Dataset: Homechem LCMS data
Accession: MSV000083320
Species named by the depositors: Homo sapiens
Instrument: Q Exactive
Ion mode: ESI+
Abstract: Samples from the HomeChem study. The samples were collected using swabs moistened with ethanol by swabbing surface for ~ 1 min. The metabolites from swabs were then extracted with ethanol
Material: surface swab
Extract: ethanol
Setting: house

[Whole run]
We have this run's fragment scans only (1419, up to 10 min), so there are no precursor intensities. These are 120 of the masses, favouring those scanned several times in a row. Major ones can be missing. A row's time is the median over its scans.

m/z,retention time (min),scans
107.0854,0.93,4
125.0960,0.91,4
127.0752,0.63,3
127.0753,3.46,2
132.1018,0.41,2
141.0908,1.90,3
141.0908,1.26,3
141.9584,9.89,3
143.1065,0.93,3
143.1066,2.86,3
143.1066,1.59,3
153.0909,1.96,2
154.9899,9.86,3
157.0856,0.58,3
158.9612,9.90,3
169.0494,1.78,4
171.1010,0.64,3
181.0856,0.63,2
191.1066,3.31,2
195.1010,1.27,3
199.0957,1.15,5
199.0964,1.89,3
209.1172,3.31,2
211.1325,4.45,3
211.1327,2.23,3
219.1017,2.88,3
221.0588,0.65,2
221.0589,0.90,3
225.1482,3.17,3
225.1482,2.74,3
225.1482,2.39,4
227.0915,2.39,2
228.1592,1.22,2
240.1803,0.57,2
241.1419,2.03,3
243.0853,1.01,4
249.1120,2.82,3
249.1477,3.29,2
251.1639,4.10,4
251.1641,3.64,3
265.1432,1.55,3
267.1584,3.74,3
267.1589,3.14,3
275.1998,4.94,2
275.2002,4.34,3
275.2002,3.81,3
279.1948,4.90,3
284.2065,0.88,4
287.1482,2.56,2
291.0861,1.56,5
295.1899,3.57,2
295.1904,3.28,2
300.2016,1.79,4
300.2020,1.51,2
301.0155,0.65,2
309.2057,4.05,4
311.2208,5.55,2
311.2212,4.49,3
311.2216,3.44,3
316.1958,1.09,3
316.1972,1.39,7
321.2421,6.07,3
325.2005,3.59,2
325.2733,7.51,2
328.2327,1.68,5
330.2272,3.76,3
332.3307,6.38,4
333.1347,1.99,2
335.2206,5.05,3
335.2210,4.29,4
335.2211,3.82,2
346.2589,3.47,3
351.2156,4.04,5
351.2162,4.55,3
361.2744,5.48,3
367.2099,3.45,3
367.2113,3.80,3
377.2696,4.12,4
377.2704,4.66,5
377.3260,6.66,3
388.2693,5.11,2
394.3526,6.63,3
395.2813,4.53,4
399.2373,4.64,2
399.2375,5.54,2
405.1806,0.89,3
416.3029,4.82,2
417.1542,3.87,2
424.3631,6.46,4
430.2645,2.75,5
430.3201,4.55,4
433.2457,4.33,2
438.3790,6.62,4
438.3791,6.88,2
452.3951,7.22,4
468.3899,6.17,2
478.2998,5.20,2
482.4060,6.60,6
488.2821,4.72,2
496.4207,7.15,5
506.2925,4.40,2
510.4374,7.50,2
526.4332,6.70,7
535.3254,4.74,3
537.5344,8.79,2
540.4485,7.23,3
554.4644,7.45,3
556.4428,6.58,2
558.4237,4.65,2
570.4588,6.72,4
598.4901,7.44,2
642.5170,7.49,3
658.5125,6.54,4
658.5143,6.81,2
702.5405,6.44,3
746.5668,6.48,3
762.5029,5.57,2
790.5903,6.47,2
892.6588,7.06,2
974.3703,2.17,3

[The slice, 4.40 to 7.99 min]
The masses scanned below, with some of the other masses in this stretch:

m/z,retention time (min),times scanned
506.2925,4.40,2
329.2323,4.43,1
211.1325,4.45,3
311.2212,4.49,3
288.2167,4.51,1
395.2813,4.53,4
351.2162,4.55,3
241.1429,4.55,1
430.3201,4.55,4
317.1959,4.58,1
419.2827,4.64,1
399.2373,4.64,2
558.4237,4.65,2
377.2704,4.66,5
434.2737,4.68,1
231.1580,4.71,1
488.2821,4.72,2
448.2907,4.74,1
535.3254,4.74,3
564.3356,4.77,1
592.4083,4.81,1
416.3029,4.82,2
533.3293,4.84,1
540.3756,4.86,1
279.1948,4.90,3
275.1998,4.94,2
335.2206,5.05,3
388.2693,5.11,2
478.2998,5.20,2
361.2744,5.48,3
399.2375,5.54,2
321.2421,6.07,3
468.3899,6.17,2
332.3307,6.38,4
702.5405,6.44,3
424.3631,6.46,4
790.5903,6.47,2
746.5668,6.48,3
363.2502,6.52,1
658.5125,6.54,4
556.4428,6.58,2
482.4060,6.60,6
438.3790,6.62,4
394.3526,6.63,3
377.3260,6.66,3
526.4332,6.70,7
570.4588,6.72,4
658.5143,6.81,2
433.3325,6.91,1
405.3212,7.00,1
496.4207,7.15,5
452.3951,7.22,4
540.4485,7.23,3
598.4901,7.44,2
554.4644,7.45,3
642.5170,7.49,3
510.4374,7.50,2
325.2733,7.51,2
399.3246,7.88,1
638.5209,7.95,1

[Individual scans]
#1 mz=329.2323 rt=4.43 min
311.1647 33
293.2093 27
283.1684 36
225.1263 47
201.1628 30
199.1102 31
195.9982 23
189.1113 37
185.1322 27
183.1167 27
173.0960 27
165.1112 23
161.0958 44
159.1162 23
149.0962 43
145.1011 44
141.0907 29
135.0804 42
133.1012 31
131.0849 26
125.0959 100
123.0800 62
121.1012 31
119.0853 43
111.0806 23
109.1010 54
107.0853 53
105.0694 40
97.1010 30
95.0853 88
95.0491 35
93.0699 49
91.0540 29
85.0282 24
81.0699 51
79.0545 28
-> C18H33O5+; most likely C18H32O5 as [M+H]+. No structure assigned. This scan alone may not settle the call.
Peak assignments:
  m/z 79.0545 C6H7+
  m/z 81.0699 C6H9+
  m/z 85.0282 C4H5O2+
  m/z 91.0540 C7H7+
  m/z 93.0699 C7H9+
  m/z 95.0491 C6H7O+
  m/z 95.0853 C7H11+
  m/z 97.1010 C7H13+
  m/z 105.0694 C8H9+
  m/z 107.0853 C8H11+
  m/z 109.1010 C8H13+
  m/z 111.0806 C7H11O+
  m/z 119.0853 C9H11+
  m/z 121.1012 C9H13+
  m/z 123.0800 C8H11O+
  m/z 125.0959 C8H13O+
  m/z 131.0849 C10H11+
  m/z 133.1012 C10H13+
  m/z 135.0804 C9H11O+
  m/z 141.0907 C8H13O2+
  m/z 145.1011 C11H13+
  m/z 149.0962 C10H13O+
  m/z 159.1162 C12H15+
  m/z 161.0958 C11H13O+
  m/z 165.1112 C7H17O4+
  m/z 173.0960 C12H13O+
  m/z 189.1113 C9H17O4+
  m/z 201.1628 C15H21+

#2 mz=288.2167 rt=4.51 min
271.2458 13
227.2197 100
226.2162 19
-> The ion is C15H30NO4+. This scan alone may not settle the call. Much of the strong signal is not assigned to this ion.

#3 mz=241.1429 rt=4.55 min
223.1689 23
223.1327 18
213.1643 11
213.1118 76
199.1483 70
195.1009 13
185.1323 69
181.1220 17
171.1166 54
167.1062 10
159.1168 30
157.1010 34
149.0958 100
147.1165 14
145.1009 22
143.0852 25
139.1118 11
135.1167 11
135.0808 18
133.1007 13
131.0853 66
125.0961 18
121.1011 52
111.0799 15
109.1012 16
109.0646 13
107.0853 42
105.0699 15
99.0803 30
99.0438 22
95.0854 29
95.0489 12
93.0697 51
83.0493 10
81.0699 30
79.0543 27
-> Ion formula probably C13H21O4+.
Peak assignments:
  m/z 79.0543 C6H7+
  m/z 81.0699 C6H9+
  m/z 83.0493 C5H7O+
  m/z 93.0697 C7H9+
  m/z 95.0489 C6H7O+
  m/z 95.0854 C7H11+
  m/z 99.0438 C5H7O2+
  m/z 99.0803 C6H11O+
  m/z 105.0699 C8H9+
  m/z 107.0853 C8H11+
  m/z 109.0646 C7H9O+
  m/z 109.1012 C8H13+
  m/z 111.0799 C7H11O+
  m/z 121.1011 C9H13+
  m/z 125.0961 C8H13O+
  m/z 131.0853 C10H11+
  m/z 133.1007 C10H13+
  m/z 135.0808 C9H11O+
  m/z 135.1167 C10H15+
  m/z 139.1118 C9H15O+
  m/z 143.0852 C11H11+
  m/z 145.1009 C11H13+
  m/z 147.1165 C11H15+ loss of C2H6O4
  m/z 149.0958 C10H13O+ loss of C3H8O3
  m/z 157.1010 C12H13+
  m/z 159.1168 C12H15+
  m/z 167.1062 C10H15O2+ loss of C3H6O2
  m/z 181.1220 C11H17O2+ loss of C2H4O2
  m/z 195.1009 C11H15O3+ loss of C2H6O
  m/z 213.1118 C11H17O4+ loss of C2H4
  m/z 223.1327 C13H19O3+ loss of H2O

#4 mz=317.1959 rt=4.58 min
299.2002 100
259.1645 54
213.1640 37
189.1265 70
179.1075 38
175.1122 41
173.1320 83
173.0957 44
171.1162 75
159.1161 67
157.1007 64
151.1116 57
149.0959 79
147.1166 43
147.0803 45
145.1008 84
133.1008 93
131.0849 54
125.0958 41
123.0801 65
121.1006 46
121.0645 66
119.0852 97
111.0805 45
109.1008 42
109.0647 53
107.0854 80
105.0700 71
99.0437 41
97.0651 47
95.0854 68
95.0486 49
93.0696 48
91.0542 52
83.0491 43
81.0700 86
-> Ion formula probably C16H29O6+. This scan alone may not settle the call.
Peak assignments:
  m/z 81.0700 C6H9+
  m/z 83.0491 C5H7O+
  m/z 91.0542 C7H7+
  m/z 93.0696 C7H9+
  m/z 95.0486 C6H7O+
  m/z 95.0854 C7H11+
  m/z 97.0651 C6H9O+
  m/z 99.0437 C5H7O2+
  m/z 105.0700 C8H9+
  m/z 107.0854 C8H11+
  m/z 109.0647 C7H9O+
  m/z 109.1008 C8H13+
  m/z 111.0805 C7H11O+
  m/z 119.0852 C9H11+
  m/z 121.0645 C8H9O+
  m/z 121.1006 C9H13+
  m/z 123.0801 C8H11O+
  m/z 125.0958 C8H13O+
  m/z 131.0849 C10H11+
  m/z 133.1008 C10H13+
  m/z 145.1008 C11H13+
  m/z 147.0803 C10H11O+
  m/z 147.1166 C11H15+
  m/z 149.0959 C10H13O+
  m/z 151.1116 C10H15O+
  m/z 157.1007 C12H13+
  m/z 159.1161 C12H15+
  m/z 171.1162 C13H15+
  m/z 173.0957 C12H13O+
  m/z 173.1320 C13H17+
  m/z 189.1265 C13H17O+

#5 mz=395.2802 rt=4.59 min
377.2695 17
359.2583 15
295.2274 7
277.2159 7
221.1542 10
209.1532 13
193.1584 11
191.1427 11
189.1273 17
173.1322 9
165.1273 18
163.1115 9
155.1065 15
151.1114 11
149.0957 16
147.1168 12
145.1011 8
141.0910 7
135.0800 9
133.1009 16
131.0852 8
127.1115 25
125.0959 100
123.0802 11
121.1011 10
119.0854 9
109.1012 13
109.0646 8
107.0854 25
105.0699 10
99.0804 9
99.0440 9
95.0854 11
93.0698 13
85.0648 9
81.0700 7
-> Precursor loses H2O to 377.2695, 2 H2O to 359.2583. Formula candidates: C23H39O5+ 0.74; C24H35N4O+ 0.26. If C23H39O5+: peaks explained: 377.2695 C23H37O4+, 359.2583 C23H35O3+, 295.2274 C18H31O3+, 277.2159 C18H29O2+, 221.1542 C14H21O2+, 209.1532 C13H21O2+, 193.1584 C13H21O+, 191.1427 C13H19O+, 189.1273 C13H17O+, 173.1322 C13H17+, 165.1273 C11H17O+, 163.1115 C11H15O+, 155.1065 C9H15O2+, 151.1114 C10H15O+, 149.0957 C10H13O+, 147.1168 C11H15+, 145.1011 C11H13+, 141.0910 C8H13O2+, 135.0800 C9H11O+, 133.1009 C10H13+, 131.0852 C10H11+, 127.1115 C8H15O+, 125.0959 C8H13O+, 123.0802 C8H11O+, 121.1011 C9H13+, 119.0854 C9H11+, 109.1012 C8H13+, 109.0646 C7H9O+, 107.0854 C8H11+, 105.0699 C8H9+, 99.0804 C6H11O+, 99.0440 C5H7O2+, 95.0854 C7H11+, 93.0698 C7H9+, 85.0648 C5H9O+, 81.0700 C6H9+. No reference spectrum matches. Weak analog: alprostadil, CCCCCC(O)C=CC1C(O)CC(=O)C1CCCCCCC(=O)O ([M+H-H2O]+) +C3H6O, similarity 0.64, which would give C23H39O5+.

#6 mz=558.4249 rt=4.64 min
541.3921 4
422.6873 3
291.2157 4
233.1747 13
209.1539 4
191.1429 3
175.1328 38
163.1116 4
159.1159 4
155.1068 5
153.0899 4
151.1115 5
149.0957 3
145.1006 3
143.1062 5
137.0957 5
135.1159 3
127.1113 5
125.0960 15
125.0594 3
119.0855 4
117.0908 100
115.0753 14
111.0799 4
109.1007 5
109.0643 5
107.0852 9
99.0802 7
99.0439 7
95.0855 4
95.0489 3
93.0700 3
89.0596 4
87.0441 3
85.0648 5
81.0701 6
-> Small ions: 155.1068 C9H15O2+, 125.0960 C8H13O+, 117.0908 C6H13O2+, 115.0753 C6H11O2+, 109.1007 C8H13+, 109.0643 C7H9O+, 107.0852 C8H11+, 99.0802 C6H11O+, 99.0439 C5H7O2+, 81.0701 C6H9+. Formula candidates: C33H56N3O4+ 0.13. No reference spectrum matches.

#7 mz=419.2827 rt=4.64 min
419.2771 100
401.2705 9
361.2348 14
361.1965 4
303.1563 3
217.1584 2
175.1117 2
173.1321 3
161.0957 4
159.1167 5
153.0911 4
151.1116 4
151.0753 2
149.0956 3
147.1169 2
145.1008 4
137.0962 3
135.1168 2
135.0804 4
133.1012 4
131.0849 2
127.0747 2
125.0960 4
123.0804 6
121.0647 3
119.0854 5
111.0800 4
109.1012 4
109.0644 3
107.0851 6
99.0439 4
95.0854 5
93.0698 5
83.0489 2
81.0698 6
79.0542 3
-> Small ions: 173.1321 C13H17+, 159.1167 C12H15+, 153.0911 C9H13O2+, 151.1116 C10H15O+, 151.0753 C9H11O2+, 149.0956 C10H13O+, 147.1169 C11H15+, 145.1008 C11H13+, 137.0962 C9H13O+, 135.1168 C10H15+, 135.0804 C9H11O+, 133.1012 C10H13+, 131.0849 C10H11+, 125.0960 C8H13O+, 123.0804 C8H11O+, 121.0647 C8H9O+, 119.0854 C9H11+, 111.0800 C7H11O+, 109.1012 C8H13+, 109.0644 C7H9O+, 107.0851 C8H11+, 99.0439 C5H7O2+, 95.0854 C7H11+, 93.0698 C7H9+, 83.0489 C5H7O+, 81.0698 C6H9+, 79.0542 C6H7+. No confident formula. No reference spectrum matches.

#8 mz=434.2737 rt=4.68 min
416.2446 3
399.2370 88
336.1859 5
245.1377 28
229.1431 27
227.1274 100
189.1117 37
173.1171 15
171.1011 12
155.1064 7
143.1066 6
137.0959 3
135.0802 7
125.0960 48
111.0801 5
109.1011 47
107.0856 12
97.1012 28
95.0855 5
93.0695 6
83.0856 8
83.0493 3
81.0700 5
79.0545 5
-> C21H40NO8+; most likely C21H36O8 as [M+NH4]+. No structure assigned.
Peak assignments:
  m/z 79.0545 C6H7+
  m/z 81.0700 C6H9+
  m/z 83.0856 C6H11+
  m/z 93.0695 C7H9+
  m/z 95.0855 C7H11+
  m/z 97.1012 C7H13+
  m/z 107.0856 C8H11+
  m/z 109.1011 C8H13+
  m/z 111.0801 C7H11O+
  m/z 125.0960 C8H13O+
  m/z 135.0802 C9H11O+
  m/z 143.1066 C8H15O2+
  m/z 155.1064 C9H15O2+
  m/z 171.1011 C9H15O3+
  m/z 173.1171 C9H17O3+
  m/z 189.1117 C9H17O4+
  m/z 227.1274 C12H19O4+
  m/z 229.1431 C12H21O4+
  m/z 245.1377 C12H21O5+
  m/z 399.2370 C21H35O7+ loss of H2O + NH3

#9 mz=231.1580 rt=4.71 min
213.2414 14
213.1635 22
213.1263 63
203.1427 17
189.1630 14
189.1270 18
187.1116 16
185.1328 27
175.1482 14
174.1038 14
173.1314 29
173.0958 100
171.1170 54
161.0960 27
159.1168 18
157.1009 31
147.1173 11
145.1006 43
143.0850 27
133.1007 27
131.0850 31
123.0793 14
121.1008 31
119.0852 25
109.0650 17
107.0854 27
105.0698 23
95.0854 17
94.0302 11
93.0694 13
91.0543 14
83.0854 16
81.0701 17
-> Ion formula probably C12H23O4+. This scan alone may not settle the call.

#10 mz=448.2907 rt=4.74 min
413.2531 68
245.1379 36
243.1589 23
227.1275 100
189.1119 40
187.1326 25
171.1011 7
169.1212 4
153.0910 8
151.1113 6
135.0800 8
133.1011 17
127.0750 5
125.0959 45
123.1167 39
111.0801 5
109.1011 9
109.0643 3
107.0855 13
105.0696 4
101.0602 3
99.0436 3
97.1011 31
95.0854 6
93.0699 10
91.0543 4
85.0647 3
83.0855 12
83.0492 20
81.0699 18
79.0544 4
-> Ion formula probably C22H42NO8+.
Peak assignments:
  m/z 79.0544 C6H7+
  m/z 81.0699 C6H9+
  m/z 83.0492 C5H7O+
  m/z 83.0855 C6H11+
  m/z 93.0699 C7H9+
  m/z 95.0854 C7H11+
  m/z 97.1011 C7H13+
  m/z 105.0696 C8H9+
  m/z 107.0855 C8H11+
  m/z 109.1011 C8H13+
  m/z 111.0801 C7H11O+
  m/z 123.1167 C9H15+
  m/z 125.0959 C8H13O+
  m/z 127.0750 C7H11O2+
  m/z 133.1011 C10H13+
  m/z 135.0800 C9H11O+
  m/z 151.1113 C10H15O+
  m/z 153.0910 C9H13O2+
  m/z 171.1011 C9H15O3+
  m/z 187.1326 C10H19O3+
  m/z 189.1119 C9H17O4+
  m/z 227.1275 C12H19O4+
  m/z 243.1589 C13H23O4+
  m/z 245.1379 C12H21O5+
  m/z 413.2531 C22H37O7+ loss of H2O + NH3

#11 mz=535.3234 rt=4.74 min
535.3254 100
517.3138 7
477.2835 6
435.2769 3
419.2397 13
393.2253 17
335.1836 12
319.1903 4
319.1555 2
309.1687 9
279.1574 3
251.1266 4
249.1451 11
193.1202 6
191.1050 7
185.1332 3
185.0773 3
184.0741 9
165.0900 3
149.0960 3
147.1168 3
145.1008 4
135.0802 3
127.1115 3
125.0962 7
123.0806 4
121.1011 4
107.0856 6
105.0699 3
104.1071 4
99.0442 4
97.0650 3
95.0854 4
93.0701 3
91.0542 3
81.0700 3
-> Precursor loses H2O to 517.3138. Small ions: 149.0960 C10H13O+, 147.1168 C11H15+, 145.1008 C11H13+, 135.0802 C9H11O+, 127.1115 C8H15O+, 125.0962 C8H13O+, 123.0806 C8H11O+, 121.1011 C9H13+, 107.0856 C8H11+, 105.0699 C8H9+, 104.1071 C5H14NO+, 99.0442 C5H7O2+, 97.0650 C6H9O+, 95.0854 C7H11+, 93.0701 C7H9+, 91.0542 C7H7+, 81.0700 C6H9+. No confident formula. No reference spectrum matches.

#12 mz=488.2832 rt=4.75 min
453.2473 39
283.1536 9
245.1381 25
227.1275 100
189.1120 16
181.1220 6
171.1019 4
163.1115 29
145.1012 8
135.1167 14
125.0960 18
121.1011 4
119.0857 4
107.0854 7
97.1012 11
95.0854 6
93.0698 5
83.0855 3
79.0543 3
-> Precursor loses H2O + NH3 to 453.2473. Small ions: 163.1115 C11H15O+, 145.1012 C11H13+, 135.1167 C10H15+, 125.0960 C8H13O+, 107.0854 C8H11+, 97.1012 C7H13+, 95.0854 C7H11+, 93.0698 C7H9+. Formula candidates: C24H42NO9+ 0.22. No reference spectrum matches.

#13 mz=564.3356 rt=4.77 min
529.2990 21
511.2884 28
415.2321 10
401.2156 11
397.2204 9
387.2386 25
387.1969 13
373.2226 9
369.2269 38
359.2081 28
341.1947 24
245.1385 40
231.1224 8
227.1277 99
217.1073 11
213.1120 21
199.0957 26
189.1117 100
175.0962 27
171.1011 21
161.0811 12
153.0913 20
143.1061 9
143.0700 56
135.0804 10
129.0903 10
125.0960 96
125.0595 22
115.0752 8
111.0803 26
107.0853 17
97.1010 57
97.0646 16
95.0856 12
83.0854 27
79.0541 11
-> Ion formula probably C27H50NO11+.
Peak assignments:
  m/z 79.0541 C6H7+
  m/z 83.0854 C6H11+
  m/z 95.0856 C7H11+
  m/z 97.0646 C6H9O+
  m/z 97.1010 C7H13+
  m/z 107.0853 C8H11+
  m/z 111.0803 C7H11O+
  m/z 115.0752 C6H11O2+
  m/z 125.0595 C7H9O2+
  m/z 125.0960 C8H13O+
  m/z 129.0903 C7H13O2+
  m/z 135.0804 C9H11O+
  m/z 143.0700 C7H11O3+
  m/z 143.1061 C8H15O2+
  m/z 153.0913 C9H13O2+
  m/z 161.0811 C7H13O4+
  m/z 171.1011 C9H15O3+
  m/z 175.0962 C8H15O4+
  m/z 189.1117 C9H17O4+
  m/z 199.0957 C10H15O4+
  m/z 213.1120 C11H17O4+
  m/z 217.1073 C10H17O5+
  m/z 227.1277 C12H19O4+
  m/z 231.1224 C11H19O5+
  m/z 245.1385 C12H21O5+
  m/z 341.1947 C18H29O6+
  m/z 369.2269 C20H33O6+
  m/z 373.2226 C19H33O7+
  m/z 387.2386 C20H35O7+
  m/z 401.2156 C20H33O8+
  m/z 415.2321 C21H35O8+
  m/z 511.2884 C27H43O9+ loss of 2 H2O + NH3
  m/z 529.2990 C27H45O10+ loss of H2O + NH3

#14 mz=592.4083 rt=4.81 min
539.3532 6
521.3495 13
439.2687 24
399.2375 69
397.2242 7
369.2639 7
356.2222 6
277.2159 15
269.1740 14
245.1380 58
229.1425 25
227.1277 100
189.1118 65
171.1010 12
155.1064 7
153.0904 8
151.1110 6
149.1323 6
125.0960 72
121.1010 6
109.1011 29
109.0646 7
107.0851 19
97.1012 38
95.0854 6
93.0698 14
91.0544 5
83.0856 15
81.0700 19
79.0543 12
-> Small ions: 155.1064 C9H15O2+, 149.1323 C11H17+, 125.0960 C8H13O+, 121.1010 C9H13+, 109.1011 C8H13+, 109.0646 C7H9O+, 107.0851 C8H11+, 97.1012 C7H13+, 95.0854 C7H11+, 93.0698 C7H9+, 91.0544 C7H7+, 83.0856 C6H11+, 81.0700 C6H9+, 79.0543 C6H7+. Formula candidates: C34H55N3NaO4+ 0.08. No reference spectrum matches.

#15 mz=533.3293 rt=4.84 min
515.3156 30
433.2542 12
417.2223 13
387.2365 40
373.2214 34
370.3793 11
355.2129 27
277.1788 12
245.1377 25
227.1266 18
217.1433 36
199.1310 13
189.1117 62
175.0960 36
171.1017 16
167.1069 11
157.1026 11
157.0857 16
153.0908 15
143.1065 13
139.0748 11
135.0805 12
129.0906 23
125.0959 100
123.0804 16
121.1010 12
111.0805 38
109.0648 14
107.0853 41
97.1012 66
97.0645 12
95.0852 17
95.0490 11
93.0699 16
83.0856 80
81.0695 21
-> Ion formula probably C27H49O10+.
Peak assignments:
  m/z 81.0695 C6H9+
  m/z 83.0856 C6H11+
  m/z 93.0699 C7H9+
  m/z 95.0490 C6H7O+
  m/z 95.0852 C7H11+
  m/z 97.0645 C6H9O+
  m/z 97.1012 C7H13+
  m/z 107.0853 C8H11+
  m/z 109.0648 C7H9O+
  m/z 111.0805 C7H11O+
  m/z 121.1010 C9H13+
  m/z 123.0804 C8H11O+
  m/z 125.0959 C8H13O+
  m/z 129.0906 C7H13O2+
  m/z 135.0805 C9H11O+
  m/z 139.0748 C8H11O2+
  m/z 143.1065 C8H15O2+
  m/z 153.0908 C9H13O2+
  m/z 157.0857 C8H13O3+
  m/z 167.1069 C10H15O2+
  m/z 171.1017 C9H15O3+
  m/z 175.0960 C8H15O4+
  m/z 189.1117 C9H17O4+
  m/z 217.1433 C11H21O4+
  m/z 227.1266 C12H19O4+
  m/z 245.1377 C12H21O5+
  m/z 277.1788 C17H25O3+
  m/z 373.2214 C19H33O7+
  m/z 387.2365 C20H35O7+

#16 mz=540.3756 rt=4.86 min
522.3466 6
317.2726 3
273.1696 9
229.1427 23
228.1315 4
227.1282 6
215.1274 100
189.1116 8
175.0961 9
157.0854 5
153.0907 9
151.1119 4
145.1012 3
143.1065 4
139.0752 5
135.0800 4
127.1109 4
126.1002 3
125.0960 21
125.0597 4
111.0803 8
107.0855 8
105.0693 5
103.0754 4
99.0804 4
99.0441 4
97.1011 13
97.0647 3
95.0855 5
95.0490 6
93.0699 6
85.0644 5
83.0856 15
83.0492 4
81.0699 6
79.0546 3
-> Small ions: 157.0854 C8H13O3+, 125.0960 C8H13O+, 111.0803 C7H11O+, 107.0855 C8H11+, 97.1011 C7H13+, 95.0855 C7H11+, 95.0490 C6H7O+, 93.0699 C7H9+, 83.0856 C6H11+, 81.0699 C6H9+. Formula candidates: C26H54NO10+ 0.21. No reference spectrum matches.

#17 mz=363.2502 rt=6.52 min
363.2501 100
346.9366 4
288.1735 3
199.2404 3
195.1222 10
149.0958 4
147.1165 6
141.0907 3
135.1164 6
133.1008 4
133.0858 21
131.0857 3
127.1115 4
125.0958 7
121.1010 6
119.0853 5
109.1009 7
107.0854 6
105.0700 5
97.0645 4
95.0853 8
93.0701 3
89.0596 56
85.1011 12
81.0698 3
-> The ion is C20H36NaO4+. This ion alone may not settle the call.
Peak assignments:
  m/z 81.0698 C6H9+
  m/z 85.1011 C6H13+
  m/z 93.0701 C7H9+
  m/z 95.0853 C7H11+
  m/z 97.0645 C6H9O+
  m/z 105.0700 C8H9+
  m/z 107.0854 C8H11+
  m/z 109.1009 C8H13+
  m/z 119.0853 C9H11+
  m/z 121.1010 C9H13+
  m/z 125.0958 C8H13O+
  m/z 127.1115 C8H15O+
  m/z 131.0857 C10H11+
  m/z 133.1008 C10H13+
  m/z 135.1164 C10H15+
  m/z 141.0907 C8H13O2+
  m/z 147.1165 C11H15+
  m/z 149.0958 C10H13O+
  m/z 363.2501 C20H36NaO4+ (precursor)

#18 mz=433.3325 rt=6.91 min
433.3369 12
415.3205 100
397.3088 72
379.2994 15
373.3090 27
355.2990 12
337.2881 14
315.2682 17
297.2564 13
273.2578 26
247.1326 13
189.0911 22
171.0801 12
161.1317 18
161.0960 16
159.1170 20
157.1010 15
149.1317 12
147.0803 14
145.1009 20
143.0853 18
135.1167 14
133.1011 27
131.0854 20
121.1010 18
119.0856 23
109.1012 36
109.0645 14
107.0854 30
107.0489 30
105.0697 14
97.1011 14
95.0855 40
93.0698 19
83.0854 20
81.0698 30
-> The ion is C27H45O4+. Class: Steroids and steroid derivatives.
Peak assignments:
  m/z 81.0698 C6H9+
  m/z 83.0854 C6H11+
  m/z 93.0698 C7H9+
  m/z 95.0855 C7H11+
  m/z 97.1011 C7H13+
  m/z 105.0697 C8H9+
  m/z 107.0489 C7H7O+
  m/z 107.0854 C8H11+
  m/z 109.0645 C7H9O+
  m/z 109.1012 C8H13+
  m/z 119.0856 C9H11+
  m/z 121.1010 C9H13+
  m/z 131.0854 C10H11+
  m/z 133.1011 C10H13+
  m/z 135.1167 C10H15+
  m/z 143.0853 C11H11+
  m/z 145.1009 C11H13+
  m/z 147.0803 C10H11O+
  m/z 149.1317 C11H17+
  m/z 157.1010 C12H13+
  m/z 159.1170 C12H15+
  m/z 161.0960 C11H13O+
  m/z 161.1317 C12H17+
  m/z 171.0801 C12H11O+
  m/z 189.0911 C12H13O2+
  m/z 247.1326 C15H19O3+
  m/z 273.2578 C20H33+
  m/z 297.2564 C22H33+
  m/z 315.2682 C22H35O+
  m/z 337.2881 C25H37+
  m/z 355.2990 C25H39O+ loss of C2H6O3
  m/z 373.3090 C25H41O2+ loss of C2H4O2
  m/z 379.2994 C27H39O+ loss of 3 H2O
  m/z 397.3088 C27H41O2+ loss of 2 H2O
  m/z 415.3205 C27H43O3+ loss of H2O

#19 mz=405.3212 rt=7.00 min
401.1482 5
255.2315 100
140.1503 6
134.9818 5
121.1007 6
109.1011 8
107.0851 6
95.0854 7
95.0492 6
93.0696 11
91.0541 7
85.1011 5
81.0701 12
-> C22H45O6+; most likely C22H44O6 as [M+H]+. No structure assigned.
Peak assignments:
  m/z 81.0701 C6H9+
  m/z 85.1011 C6H13+
  m/z 91.0541 C7H7+
  m/z 93.0696 C7H9+
  m/z 95.0492 C6H7O+
  m/z 95.0854 C7H11+
  m/z 107.0851 C8H11+
  m/z 109.1011 C8H13+
  m/z 121.1007 C9H13+
  m/z 255.2315 C16H31O2+
Chance of each structure for C22H44O6 [M+H]+:
  2-[2-[2-(2-hydroxyethoxy)ethoxy]ethoxy]ethyl tetradecanoate, CCCCCCCCCCCCCC(=O)OCCOCCOCCOCCO: 0.44
  3,5,10,14,15-pentahydroxy-12,16-dimethylicosan-2-one, CCCCC(C)C(O)C(O)CC(C)CC(O)CCCCC(O)CC(O)C(C)=O: 0.15
  something else: 0.41

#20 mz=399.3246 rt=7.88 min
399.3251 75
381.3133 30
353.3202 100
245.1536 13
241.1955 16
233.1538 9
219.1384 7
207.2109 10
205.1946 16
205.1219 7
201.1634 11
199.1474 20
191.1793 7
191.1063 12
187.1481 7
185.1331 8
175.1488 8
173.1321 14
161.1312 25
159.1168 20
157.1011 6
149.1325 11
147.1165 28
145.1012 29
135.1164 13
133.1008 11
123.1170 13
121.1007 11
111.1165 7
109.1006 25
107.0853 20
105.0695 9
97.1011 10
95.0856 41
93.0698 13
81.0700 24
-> The ion is C27H43O2+.
Peak assignments:
  m/z 81.0700 C6H9+
  m/z 93.0698 C7H9+
  m/z 95.0856 C7H11+
  m/z 97.1011 C7H13+
  m/z 105.0695 C8H9+
  m/z 107.0853 C8H11+
  m/z 109.1006 C8H13+
  m/z 111.1165 C8H15+
  m/z 121.1007 C9H13+
  m/z 123.1170 C9H15+
  m/z 133.1008 C10H13+
  m/z 135.1164 C10H15+
  m/z 145.1012 C11H13+
  m/z 147.1165 C11H15+
  m/z 149.1325 C11H17+
  m/z 157.1011 C12H13+
  m/z 159.1168 C12H15+
  m/z 173.1321 C13H17+
  m/z 175.1488 C13H19+
  m/z 185.1331 C14H17+
  m/z 187.1481 C14H19+
  m/z 191.1063 C12H15O2+
  m/z 191.1793 C14H23+
  m/z 199.1474 C15H19+
  m/z 201.1634 C15H21+
  m/z 205.1219 C13H17O2+
  m/z 205.1946 C15H25+
  m/z 207.2109 C15H27+
  m/z 219.1384 C14H19O2+
  m/z 233.1538 C15H21O2+
  m/z 241.1955 C18H25+
  m/z 245.1536 C16H21O2+
  m/z 353.3202 C26H41+ loss of CH2O2
  m/z 381.3133 C27H41O+ loss of H2O
  m/z 399.3251 C27H43O2+ (precursor)

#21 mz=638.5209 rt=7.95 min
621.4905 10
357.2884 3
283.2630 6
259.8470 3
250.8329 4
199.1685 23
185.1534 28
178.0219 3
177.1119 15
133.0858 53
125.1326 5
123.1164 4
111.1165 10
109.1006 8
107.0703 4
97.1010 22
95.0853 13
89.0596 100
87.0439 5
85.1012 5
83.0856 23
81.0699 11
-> C34H72NO9+; most likely C34H68O9 as [M+NH4]+. No structure assigned. Class: Organooxygen compounds.
Peak assignments:
  m/z 81.0699 C6H9+
  m/z 83.0856 C6H11+
  m/z 85.1012 C6H13+
  m/z 87.0439 C4H7O2+
  m/z 95.0853 C7H11+
  m/z 97.1010 C7H13+
  m/z 109.1006 C8H13+
  m/z 111.1165 C8H15+
  m/z 123.1164 C9H15+
  m/z 125.1326 C9H17+
  m/z 185.1534 C11H21O2+
  m/z 199.1685 C12H23O2+
  m/z 283.2630 C18H35O2+
Chance of each structure for C34H68O9 [M+NH4]+:
  CCCCCCCCC=CCCCCCCCCOCCOCCOCCOCCOCCOCCOCCOCCO: 0.53
  CCCCCCCCC=CCCCCCCCCC(O)COCCOCCOCCOCCOCCOCCOCCO: 0.06
  something else: 0.41

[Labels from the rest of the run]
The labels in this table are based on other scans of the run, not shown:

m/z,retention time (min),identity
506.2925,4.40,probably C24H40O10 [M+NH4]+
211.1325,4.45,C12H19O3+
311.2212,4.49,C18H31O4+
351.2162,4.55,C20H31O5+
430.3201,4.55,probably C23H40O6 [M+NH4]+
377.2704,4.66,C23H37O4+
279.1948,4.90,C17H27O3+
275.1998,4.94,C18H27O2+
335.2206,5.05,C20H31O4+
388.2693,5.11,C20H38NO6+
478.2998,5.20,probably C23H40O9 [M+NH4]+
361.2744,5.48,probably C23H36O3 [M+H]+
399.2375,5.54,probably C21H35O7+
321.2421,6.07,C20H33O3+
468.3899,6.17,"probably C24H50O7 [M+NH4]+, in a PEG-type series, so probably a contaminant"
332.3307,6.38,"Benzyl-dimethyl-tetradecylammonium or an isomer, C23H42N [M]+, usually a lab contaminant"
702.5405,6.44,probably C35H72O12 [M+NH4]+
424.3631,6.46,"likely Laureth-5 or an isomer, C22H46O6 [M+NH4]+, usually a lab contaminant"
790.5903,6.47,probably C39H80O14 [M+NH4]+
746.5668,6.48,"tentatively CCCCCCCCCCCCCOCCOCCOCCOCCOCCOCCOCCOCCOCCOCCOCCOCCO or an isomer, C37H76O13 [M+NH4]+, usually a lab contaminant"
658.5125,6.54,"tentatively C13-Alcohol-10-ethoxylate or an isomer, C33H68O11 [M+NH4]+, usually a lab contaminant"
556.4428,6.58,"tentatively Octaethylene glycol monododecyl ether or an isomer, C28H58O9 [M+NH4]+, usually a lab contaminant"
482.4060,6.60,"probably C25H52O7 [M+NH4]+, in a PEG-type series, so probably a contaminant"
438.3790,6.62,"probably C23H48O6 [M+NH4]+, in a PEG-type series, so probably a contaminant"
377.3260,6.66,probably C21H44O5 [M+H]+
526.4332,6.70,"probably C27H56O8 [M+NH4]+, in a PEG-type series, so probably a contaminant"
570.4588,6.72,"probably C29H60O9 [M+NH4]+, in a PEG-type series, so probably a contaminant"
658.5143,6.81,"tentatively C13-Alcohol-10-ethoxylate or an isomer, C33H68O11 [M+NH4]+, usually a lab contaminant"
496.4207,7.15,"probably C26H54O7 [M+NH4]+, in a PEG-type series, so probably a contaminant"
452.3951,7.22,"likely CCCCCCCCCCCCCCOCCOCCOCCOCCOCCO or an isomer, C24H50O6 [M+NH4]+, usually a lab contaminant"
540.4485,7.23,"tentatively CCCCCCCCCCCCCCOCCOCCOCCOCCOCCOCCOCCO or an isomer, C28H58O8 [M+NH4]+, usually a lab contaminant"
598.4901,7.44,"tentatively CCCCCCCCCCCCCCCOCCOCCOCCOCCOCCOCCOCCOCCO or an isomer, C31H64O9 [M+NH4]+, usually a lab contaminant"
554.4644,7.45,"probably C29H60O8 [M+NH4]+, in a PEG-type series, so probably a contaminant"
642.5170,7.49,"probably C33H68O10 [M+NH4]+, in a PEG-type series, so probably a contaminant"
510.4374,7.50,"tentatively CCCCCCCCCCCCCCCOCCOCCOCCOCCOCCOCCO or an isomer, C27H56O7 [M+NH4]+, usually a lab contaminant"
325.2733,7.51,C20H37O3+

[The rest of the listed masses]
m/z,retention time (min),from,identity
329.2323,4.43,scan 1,probably C18H32O5 [M+H]+
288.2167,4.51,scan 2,probably C15H30NO4+ (the spectrum may be mixed)
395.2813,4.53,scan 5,unlabelled
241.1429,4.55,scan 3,tentatively C13H21O4+
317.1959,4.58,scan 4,tentatively C16H29O6+
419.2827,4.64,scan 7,unlabelled
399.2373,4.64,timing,probably [M+H-H2O]+ of the molecule that gives 434.2737 (C21H36O8)
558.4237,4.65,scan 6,unlabelled
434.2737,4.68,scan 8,probably C21H36O8 [M+NH4]+
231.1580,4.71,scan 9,tentatively C12H23O4+
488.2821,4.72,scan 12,unlabelled
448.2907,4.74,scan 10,tentatively C22H42NO8+
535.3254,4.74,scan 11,unlabelled
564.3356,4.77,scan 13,tentatively C27H50NO11+
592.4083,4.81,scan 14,unlabelled
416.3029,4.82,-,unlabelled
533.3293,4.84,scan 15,tentatively C27H49O10+
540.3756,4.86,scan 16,unlabelled
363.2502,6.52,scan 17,probably C20H36NaO4+
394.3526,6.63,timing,probably [M+NH4]+ of the molecule that gives 377.3260 (C21H44O5)
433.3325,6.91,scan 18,C27H45O4+
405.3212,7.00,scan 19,probably C22H44O6 [M+H]+
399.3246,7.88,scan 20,C27H43O2+
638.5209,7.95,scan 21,probably C34H68O9 [M+NH4]+

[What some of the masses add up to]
- At 4.68 min, 2 masses probably come from one molecule, C21H36O8: 434.2737 [M+NH4]+ and 399.2373 [M+H-H2O]+.
- At 6.66 min, 2 masses probably come from one molecule, C21H44O5: 377.3260 [M+H]+ and 394.3526 [M+NH4]+.